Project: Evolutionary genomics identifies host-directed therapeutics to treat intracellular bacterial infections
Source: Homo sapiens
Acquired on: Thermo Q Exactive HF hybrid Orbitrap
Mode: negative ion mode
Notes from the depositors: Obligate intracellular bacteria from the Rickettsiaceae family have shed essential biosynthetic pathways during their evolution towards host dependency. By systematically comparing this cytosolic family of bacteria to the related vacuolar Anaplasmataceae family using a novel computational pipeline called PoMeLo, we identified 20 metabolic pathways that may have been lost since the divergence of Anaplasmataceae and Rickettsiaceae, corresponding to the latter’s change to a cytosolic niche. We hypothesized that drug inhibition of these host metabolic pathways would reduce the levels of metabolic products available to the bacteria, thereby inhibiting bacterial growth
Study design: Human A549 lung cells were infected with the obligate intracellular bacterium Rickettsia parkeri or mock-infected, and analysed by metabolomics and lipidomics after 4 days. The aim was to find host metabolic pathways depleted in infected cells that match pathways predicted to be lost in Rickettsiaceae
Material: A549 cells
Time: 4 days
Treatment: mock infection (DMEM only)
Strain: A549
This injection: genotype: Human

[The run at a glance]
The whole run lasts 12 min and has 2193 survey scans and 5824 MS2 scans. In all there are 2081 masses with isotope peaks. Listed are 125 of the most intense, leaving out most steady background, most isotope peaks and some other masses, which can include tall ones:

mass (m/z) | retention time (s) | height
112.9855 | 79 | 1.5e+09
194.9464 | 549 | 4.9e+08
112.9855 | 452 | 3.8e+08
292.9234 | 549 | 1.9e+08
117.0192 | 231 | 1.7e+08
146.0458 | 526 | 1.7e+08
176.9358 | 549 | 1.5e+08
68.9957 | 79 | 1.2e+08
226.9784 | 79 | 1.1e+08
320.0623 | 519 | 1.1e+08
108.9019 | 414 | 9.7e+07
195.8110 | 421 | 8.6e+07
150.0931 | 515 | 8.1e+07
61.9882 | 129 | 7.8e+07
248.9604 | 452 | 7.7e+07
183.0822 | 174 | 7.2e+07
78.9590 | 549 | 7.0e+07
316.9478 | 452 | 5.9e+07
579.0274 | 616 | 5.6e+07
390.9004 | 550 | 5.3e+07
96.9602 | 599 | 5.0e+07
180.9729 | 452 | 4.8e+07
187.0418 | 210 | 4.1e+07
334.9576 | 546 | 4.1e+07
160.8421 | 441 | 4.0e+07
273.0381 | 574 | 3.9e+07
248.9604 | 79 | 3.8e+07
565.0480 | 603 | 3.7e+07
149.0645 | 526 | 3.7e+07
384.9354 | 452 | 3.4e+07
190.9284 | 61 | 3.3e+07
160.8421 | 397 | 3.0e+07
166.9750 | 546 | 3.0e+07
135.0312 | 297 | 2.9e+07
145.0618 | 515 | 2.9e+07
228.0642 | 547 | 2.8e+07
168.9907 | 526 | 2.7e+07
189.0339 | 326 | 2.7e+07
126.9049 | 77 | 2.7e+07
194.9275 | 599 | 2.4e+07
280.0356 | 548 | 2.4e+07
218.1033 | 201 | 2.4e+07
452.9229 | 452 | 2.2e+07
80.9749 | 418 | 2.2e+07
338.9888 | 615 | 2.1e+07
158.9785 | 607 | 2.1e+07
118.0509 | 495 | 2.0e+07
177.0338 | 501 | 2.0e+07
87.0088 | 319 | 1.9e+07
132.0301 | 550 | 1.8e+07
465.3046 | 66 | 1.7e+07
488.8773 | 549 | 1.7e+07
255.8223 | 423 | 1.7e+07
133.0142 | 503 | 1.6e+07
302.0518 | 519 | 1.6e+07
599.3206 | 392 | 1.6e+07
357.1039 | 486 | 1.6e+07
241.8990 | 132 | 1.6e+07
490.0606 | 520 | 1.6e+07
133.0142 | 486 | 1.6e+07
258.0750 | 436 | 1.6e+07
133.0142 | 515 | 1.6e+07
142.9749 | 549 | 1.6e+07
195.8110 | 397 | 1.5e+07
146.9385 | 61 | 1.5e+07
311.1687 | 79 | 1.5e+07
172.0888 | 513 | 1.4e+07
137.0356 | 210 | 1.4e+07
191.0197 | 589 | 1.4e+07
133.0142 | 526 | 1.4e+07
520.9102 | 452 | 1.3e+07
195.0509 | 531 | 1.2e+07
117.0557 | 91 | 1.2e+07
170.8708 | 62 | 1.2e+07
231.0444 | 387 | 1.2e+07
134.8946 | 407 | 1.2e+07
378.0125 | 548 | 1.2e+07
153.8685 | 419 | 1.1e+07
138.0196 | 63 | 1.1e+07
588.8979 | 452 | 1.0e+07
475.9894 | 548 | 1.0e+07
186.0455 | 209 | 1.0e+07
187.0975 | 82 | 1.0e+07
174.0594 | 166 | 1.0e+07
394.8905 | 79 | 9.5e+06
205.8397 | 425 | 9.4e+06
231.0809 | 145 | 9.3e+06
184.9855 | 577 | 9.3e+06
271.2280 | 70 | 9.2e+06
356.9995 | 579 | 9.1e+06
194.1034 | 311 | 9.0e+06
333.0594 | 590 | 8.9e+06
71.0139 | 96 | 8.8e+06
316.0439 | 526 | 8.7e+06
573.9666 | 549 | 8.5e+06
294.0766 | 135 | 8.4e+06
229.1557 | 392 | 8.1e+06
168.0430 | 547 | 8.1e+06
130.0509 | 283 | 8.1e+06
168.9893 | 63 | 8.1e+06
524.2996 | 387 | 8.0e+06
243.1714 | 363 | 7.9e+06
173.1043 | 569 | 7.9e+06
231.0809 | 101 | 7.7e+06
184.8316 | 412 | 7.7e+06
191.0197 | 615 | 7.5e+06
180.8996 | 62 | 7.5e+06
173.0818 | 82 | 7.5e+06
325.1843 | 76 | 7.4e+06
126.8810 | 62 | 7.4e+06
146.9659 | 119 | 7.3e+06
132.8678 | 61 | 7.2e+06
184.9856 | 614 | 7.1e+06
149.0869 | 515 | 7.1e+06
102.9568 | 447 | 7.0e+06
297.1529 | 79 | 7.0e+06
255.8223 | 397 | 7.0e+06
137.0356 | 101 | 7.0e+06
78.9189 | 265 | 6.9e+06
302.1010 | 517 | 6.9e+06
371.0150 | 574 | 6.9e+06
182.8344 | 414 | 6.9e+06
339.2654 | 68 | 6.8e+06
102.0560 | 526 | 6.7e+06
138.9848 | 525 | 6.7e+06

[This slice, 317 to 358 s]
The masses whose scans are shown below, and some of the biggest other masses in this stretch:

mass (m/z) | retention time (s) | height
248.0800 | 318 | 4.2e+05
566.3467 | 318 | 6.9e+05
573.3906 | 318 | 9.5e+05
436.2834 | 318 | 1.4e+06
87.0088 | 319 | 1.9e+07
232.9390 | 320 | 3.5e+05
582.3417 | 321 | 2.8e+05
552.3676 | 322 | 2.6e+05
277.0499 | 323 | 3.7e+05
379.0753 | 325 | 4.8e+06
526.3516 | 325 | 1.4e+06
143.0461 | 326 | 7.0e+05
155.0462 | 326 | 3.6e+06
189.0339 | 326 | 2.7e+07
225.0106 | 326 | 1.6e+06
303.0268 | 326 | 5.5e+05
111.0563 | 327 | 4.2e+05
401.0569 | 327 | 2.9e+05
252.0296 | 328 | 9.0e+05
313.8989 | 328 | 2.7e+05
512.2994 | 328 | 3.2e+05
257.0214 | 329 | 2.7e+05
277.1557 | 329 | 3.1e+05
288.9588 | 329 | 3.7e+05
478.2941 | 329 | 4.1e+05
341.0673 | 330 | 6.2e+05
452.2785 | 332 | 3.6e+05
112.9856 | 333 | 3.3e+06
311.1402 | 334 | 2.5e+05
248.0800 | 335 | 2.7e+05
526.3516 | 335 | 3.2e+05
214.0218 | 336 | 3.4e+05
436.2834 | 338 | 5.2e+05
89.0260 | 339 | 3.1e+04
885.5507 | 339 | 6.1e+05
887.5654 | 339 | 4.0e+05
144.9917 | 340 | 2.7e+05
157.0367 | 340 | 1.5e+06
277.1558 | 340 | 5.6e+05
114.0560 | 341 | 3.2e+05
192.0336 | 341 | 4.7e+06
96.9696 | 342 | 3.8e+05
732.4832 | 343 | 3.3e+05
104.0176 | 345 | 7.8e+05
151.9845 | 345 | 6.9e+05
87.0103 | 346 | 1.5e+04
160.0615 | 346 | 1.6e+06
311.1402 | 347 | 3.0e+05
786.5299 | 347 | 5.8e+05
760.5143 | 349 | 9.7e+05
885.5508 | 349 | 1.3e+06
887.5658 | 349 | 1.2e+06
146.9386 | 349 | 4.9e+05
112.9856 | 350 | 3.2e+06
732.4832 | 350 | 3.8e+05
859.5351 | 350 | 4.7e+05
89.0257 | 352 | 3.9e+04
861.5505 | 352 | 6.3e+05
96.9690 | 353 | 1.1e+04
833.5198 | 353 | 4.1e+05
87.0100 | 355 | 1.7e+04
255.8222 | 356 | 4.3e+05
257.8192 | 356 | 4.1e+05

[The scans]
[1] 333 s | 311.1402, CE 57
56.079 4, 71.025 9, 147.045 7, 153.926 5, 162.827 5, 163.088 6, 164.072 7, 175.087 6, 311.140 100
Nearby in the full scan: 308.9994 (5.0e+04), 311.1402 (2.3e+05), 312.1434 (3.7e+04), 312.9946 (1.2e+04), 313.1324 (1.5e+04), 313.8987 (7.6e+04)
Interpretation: [M-H]- of C18H20N2O3; probably Phe-Phe, NC(Cc1ccccc1)C(=O)NC(Cc1ccccc1)C(=O)O or a near isomer.
Fragment ions: 71.025: C2H3N2O- | 147.045: C9H7O2- (loss of C9H12N2O) | 163.088: C9H11N2O- (loss of C9H8O2) | 164.072: C9H10NO2- (loss of C9H9NO) | 175.087: C10H11N2O- (loss of C8H8O2) | 311.140: C18H19N2O3- precursor

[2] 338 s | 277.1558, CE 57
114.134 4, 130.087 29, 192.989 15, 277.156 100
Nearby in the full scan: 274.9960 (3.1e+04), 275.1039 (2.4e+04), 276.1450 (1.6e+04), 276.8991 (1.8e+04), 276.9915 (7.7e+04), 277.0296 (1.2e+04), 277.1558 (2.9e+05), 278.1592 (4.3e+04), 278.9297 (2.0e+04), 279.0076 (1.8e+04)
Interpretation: C15H21N2O3-; most likely C15H22N2O3 as [M-H]-. No structure assigned.
Fragment ions: 130.087: C6H12NO2- (loss of C9H9NO) | 277.156: C15H21N2O3- precursor
Ranked candidates for C15H22N2O3 [M-H]-: 0.06 CC(C)CC(NC(=O)CNCc1ccccc1)C(=O)O (in silico) | 0.05 CCC(C)C(NC(=O)Nc1cc(C)ccc1C)C(=O)O | 0.03 CCC(C)C(NC(=O)NCc1ccc(C)cc1)C(=O)O | 0.86 none of these

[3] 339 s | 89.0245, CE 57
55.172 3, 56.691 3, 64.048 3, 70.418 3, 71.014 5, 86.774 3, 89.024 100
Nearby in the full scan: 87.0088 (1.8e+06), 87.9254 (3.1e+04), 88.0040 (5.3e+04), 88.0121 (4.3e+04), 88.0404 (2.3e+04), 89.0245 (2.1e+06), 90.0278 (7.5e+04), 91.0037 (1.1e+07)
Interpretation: Composition C3H5O3-; not identified further. A better scan would help confirm this.

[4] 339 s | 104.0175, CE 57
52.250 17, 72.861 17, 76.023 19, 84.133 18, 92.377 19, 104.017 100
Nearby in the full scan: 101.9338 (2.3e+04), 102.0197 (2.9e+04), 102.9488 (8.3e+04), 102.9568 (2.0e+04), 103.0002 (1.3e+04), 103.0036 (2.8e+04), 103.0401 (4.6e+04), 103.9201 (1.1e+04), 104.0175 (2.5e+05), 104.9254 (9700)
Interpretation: Best ion formula, uncertain: C3H6NOS-. A better scan would help confirm this.

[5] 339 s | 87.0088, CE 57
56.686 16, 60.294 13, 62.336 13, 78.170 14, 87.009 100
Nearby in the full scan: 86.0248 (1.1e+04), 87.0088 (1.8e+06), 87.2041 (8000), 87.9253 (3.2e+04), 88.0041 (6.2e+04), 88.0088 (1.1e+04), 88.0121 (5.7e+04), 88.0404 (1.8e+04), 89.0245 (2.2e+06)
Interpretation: Composition C3H3O3-; not identified further. A better scan would help confirm this.

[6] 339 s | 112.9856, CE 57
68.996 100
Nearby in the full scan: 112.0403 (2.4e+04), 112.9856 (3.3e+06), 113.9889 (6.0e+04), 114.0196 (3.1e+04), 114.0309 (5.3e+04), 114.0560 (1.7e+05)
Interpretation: [M-H]- of C2HF3O2; best candidate, uncertain: Trifluoroacetic acid, O=C(O)C(F)(F)F. A better scan would help confirm this.
Fragment ions: 68.996: CF3- (loss of CO2)
Ranked candidates for C2HF3O2 [M-H]-: 0.51 Trifluoroacetic acid, O=C(O)C(F)(F)F | 0.08 2,2-difluoro-2-hydroxyacetyl fluoride, O=C(F)C(O)(F)F | 0.03 3,3,4-trifluorodioxetane, FC1OOC1(F)F | 0.38 none of these

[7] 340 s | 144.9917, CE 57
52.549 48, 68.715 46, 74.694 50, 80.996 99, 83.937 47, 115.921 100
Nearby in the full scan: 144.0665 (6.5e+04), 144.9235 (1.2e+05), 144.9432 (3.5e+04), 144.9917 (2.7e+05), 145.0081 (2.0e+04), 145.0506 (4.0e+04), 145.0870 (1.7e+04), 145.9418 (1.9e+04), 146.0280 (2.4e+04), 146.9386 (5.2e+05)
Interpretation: C3HF4O2-; most likely C3H2F4O2 as [M-H]-. No structure assigned. Much of the strong signal is not assigned to this ion.

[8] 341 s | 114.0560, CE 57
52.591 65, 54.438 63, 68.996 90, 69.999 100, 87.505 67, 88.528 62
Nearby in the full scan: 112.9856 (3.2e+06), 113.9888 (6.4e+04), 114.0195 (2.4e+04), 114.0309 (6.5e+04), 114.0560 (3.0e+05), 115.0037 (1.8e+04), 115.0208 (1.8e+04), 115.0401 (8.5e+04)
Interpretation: Best ion formula, uncertain: C5H8NO2-. Much of the strong signal is not assigned to this ion.

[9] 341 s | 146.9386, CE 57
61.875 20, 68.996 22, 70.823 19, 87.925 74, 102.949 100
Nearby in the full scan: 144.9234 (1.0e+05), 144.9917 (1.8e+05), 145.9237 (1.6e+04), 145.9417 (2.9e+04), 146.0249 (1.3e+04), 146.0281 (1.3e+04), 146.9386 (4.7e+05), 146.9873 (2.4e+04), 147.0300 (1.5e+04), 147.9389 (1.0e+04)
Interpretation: Likely iron adduct ion: FeC2H3O4-.

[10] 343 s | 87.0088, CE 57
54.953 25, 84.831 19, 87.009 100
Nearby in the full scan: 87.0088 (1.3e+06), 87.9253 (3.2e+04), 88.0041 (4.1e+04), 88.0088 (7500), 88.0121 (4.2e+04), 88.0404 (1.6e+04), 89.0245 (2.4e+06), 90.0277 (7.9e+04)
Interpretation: Composition C3H3O3-; not identified further. A better scan would help confirm this.

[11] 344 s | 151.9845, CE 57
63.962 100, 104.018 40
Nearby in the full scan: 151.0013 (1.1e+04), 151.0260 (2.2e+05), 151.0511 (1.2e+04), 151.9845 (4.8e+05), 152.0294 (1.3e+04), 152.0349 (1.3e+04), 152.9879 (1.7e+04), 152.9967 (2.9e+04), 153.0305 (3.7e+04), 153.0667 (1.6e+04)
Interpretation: C3H6NO2S2-; most likely C3H7NO2S2 as [M-H]-. No structure assigned.
Fragment ions: 104.018: C3H6NOS- (loss of OS)
Ranked candidates for C3H7NO2S2 [M-H]-: 0.41 dimethylamino(sulfanylidene)methanesulfinic acid, CN(C)C(=S)S(=O)O | 0.59 none of these

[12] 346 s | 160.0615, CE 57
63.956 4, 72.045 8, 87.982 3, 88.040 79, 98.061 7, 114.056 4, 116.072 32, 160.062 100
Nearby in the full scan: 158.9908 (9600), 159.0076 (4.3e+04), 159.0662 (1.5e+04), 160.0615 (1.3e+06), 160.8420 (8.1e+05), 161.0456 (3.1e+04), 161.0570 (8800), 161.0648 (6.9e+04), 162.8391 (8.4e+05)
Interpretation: [M-H]- of C6H11NO4, probably 2-(2-hydroxypropanoylamino)propanoic acid, CC(O)C(=O)NC(C)C(=O)O.
Fragment ions: 72.045: C3H6NO- (loss of C3H4O3) | 88.040: C3H6NO2- (loss of C3H4O2) | 98.061: C5H8NO- (loss of CH2O3) | 114.056: C5H8NO2- (loss of CH2O2) | 116.072: C5H10NO2- (loss of CO2) | 160.062: C6H10NO4- precursor
Ranked candidates for C6H11NO4 [M-H]-: 0.73 2-(2-hydroxypropanoylamino)propanoic acid, CC(O)C(=O)NC(C)C(=O)O | 0.27 none of these

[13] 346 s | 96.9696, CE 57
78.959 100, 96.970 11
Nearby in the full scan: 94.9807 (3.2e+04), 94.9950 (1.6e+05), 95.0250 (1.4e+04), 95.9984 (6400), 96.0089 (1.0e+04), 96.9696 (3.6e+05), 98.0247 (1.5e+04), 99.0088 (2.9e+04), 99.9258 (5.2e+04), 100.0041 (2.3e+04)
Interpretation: Composition H2O4P-; not identified further. May be an in-source fragment.
Fragment ions: 78.959: O3P- (loss of H2O) | 96.970: H2O4P- precursor

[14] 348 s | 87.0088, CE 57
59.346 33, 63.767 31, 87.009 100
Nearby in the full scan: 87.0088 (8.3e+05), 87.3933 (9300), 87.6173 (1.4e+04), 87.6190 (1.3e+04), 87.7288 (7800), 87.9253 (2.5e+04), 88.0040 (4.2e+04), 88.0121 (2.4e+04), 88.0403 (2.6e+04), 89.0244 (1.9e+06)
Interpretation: Composition C3H3O3-; not identified further. A better scan would help confirm this.

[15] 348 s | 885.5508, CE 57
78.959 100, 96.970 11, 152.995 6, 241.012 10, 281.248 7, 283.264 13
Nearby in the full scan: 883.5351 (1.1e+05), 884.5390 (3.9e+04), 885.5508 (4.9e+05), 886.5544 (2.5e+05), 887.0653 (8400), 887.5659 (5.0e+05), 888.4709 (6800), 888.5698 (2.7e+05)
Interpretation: Probably PI 38:4, C47H83O13P, as [M-H]-.
Fragment ions: 78.959: O3P- | 96.970: H2O4P- | 152.995: C3H6O5P- | 241.012: C6H10O8P- | 281.248: C18H33O2- | 283.264: C18H35O2-

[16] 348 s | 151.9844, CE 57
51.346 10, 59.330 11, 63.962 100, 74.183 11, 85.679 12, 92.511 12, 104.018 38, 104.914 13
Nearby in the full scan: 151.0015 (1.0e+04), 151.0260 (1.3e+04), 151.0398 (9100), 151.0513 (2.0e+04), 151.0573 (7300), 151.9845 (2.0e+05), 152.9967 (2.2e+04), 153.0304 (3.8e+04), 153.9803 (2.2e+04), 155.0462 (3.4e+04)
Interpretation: Best ion formula, uncertain: C3H6NO2S2-.
Fragment ions: 104.018: C3H6NOS- (loss of OS)
Ranked candidates for C3H7NO2S2 [M-H]-: 0.11 2-methylsulfonylethanethioamide, CS(=O)(=O)CC(N)=S | 0.89 none of these

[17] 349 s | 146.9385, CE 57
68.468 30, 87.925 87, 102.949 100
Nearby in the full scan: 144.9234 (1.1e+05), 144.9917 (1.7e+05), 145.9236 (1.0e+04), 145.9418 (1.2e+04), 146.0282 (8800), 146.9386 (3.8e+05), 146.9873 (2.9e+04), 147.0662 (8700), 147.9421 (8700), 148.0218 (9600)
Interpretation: Likely iron adduct ion: FeC2H3O4-.

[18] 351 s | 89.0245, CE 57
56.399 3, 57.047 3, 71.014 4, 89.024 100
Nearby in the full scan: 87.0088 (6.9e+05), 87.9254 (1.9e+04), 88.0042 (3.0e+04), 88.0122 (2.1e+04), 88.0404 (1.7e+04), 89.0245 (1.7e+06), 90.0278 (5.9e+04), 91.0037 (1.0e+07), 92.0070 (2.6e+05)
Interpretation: Composition C3H5O3-; not identified further. A better scan would help confirm this.

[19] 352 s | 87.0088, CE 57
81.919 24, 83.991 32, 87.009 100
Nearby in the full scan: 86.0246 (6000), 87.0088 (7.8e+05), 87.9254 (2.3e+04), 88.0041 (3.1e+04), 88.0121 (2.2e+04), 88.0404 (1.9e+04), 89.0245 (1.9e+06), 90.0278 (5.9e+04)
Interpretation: Best ion formula, uncertain: C3H3O3-. A better scan would help confirm this.

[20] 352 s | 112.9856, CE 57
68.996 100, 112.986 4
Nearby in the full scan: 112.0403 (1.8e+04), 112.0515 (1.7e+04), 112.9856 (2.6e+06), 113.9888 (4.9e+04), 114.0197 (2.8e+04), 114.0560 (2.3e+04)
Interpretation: C2F3O2-; most likely C2HF3O2 as [M-H]-. No structure assigned. A better scan would help confirm this.
Fragment ions: 68.996: CF3- (loss of CO2) | 112.986: C2F3O2- precursor
Ranked candidates for C2HF3O2 [M-H]-: 0.45 Trifluoroacetic acid, O=C(O)C(F)(F)F | 0.08 2,2-difluoro-2-hydroxyacetyl fluoride, O=C(F)C(O)(F)F | 0.03 3,3,4-trifluorodioxetane, FC1OOC1(F)F | 0.44 none of these

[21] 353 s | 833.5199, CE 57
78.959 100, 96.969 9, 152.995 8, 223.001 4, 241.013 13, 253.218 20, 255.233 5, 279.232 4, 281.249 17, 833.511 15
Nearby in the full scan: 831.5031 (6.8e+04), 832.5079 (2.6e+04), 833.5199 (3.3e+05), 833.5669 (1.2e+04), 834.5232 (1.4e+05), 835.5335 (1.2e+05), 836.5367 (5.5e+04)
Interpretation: C43H78O13P-; most likely C43H79O13P as [M-H]-. No structure assigned.
Fragment ions: 78.959: O3P- | 96.969: H2O4P- | 152.995: C3H6O5P- | 223.001: C6H8O7P- | 253.218: C16H29O2- | 255.233: C16H31O2- | 279.232: C18H31O2- | 281.249: C18H33O2- | 833.511: C43H78O13P- precursor

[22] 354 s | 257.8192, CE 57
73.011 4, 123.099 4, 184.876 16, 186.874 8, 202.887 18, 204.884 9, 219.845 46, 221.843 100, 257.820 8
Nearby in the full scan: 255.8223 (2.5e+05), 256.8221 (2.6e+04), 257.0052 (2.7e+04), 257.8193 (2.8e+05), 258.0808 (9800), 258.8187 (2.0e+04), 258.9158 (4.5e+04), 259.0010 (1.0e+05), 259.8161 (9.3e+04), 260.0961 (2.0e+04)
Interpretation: Reads as inorganic or metal-containing ion.

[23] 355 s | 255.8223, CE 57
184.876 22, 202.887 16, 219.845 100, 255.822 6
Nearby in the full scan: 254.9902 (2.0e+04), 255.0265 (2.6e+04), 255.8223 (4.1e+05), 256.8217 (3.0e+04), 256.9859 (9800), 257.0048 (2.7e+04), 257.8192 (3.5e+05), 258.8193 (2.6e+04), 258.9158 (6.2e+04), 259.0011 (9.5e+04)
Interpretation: Reads as inorganic or metal-containing ion.

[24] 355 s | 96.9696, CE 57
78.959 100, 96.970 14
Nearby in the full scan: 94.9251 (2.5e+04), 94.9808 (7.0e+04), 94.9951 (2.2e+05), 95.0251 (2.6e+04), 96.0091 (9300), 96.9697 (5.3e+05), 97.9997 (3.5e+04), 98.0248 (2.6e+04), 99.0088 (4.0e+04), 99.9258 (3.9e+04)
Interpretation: Composition H2O4P-; not identified further. May be an in-source fragment.
Fragment ions: 78.959: O3P- (loss of H2O) | 96.970: H2O4P- precursor

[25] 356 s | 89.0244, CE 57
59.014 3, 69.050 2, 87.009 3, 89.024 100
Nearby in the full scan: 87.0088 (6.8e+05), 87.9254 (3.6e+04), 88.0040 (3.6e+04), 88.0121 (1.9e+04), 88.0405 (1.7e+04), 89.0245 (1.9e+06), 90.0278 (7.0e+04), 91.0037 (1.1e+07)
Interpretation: Composition C3H5O3-; not identified further. May be an in-source fragment.

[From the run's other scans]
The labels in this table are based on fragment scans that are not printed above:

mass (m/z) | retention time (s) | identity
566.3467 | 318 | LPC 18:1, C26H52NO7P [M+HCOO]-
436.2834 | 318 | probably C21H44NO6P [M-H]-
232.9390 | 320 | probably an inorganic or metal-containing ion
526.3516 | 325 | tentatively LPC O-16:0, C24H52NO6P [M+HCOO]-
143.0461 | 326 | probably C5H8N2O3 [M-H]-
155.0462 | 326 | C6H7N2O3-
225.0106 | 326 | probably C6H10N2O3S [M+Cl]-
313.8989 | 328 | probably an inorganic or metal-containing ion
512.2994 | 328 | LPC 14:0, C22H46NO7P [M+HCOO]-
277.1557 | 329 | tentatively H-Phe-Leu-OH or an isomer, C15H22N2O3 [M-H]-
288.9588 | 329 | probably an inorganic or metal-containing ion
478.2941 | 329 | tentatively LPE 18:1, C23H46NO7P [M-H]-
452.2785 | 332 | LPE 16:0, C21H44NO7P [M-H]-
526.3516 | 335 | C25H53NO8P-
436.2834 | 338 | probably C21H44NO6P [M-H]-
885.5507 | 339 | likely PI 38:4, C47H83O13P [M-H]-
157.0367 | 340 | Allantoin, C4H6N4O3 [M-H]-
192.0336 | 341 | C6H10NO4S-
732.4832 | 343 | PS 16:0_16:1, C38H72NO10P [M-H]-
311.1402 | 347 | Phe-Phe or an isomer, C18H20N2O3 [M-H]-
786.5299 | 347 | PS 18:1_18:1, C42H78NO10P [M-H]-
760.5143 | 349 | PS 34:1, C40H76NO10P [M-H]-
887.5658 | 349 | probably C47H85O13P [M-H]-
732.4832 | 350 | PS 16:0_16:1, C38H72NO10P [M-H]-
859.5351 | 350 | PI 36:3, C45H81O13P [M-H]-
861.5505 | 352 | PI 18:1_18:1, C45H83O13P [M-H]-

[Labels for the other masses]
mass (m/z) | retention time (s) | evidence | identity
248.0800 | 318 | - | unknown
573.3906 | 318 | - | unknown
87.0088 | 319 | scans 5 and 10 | probably C3H3O3-
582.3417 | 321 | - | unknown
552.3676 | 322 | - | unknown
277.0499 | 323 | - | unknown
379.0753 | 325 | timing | probably [2M-H]- of the molecule that gives 225.0106 (C6H10N2O3S)
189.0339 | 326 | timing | probably [M-H]- of the molecule that gives 225.0106 (C6H10N2O3S)
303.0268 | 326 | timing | probably [M+CF3COO]- of the molecule that gives 225.0106 (C6H10N2O3S)
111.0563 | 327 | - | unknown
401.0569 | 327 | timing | probably [2M+Na-2H]- of the molecule that gives 225.0106 (C6H10N2O3S)
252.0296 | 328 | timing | probably [M+NO3]- of the molecule that gives 225.0106 (C6H10N2O3S)
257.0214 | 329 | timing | probably [M-H+HCOONa]- of the molecule that gives 225.0106 (C6H10N2O3S)
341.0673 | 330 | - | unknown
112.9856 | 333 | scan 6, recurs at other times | tentatively Trifluoroacetic acid, C2HF3O2 [M-H]-, usually a lab contaminant (perhaps background, or a peak's tail)
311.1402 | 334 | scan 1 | likely Phe-Phe or an isomer, C18H20N2O3 [M-H]-
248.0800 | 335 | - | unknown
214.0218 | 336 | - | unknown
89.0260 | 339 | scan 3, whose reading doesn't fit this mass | unknown
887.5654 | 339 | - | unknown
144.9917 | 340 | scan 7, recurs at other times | probably C3H2F4O2 [M-H]- (the spectrum may be mixed) (perhaps background, or a peak's tail)
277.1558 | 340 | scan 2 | probably C15H22N2O3 [M-H]-
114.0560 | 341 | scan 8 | tentatively C5H8NO2- (the spectrum may be mixed)
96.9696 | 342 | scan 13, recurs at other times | probably H2O4P- (perhaps background, or a peak's tail)
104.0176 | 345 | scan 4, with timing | C3H6NOS-, probably an in-source fragment of the molecule that gives 151.9845 (C3H7NO2S2)
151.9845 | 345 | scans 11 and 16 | probably C3H7NO2S2 [M-H]-
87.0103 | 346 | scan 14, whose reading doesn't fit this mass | unknown
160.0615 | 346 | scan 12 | likely 2-(2-hydroxypropanoylamino)propanoic acid, C6H11NO4 [M-H]-
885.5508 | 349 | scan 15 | likely PI 38:4, C47H83O13P [M-H]-
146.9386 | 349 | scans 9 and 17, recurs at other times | probably an iron adduct ion (perhaps background, or a peak's tail)
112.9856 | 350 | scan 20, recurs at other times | probably C2HF3O2 [M-H]- (perhaps background, or a peak's tail)
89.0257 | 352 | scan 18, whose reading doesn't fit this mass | unknown
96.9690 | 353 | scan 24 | probably H2O4P-
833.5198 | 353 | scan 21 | probably C43H79O13P [M-H]-
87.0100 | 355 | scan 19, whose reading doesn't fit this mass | unknown
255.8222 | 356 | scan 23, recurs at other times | probably an inorganic or metal-containing ion (perhaps background, or a peak's tail)
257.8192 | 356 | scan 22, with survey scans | probably an isotope peak of 255.8222

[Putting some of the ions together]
- At 326 s, 7 masses probably come from one molecule, C6H10N2O3S: 225.0106 [M+Cl]-, 189.0339 [M-H]-, 252.0296 [M+NO3]-, 257.0214 [M-H+HCOONa]-, 303.0268 [M+CF3COO]-, 379.0753 [2M-H]- and 401.0569 [2M+Na-2H]-.
- At 345 s, 2 masses probably come from one molecule, C3H7NO2S2: 151.9845 [M-H]- and 104.0176 fragment.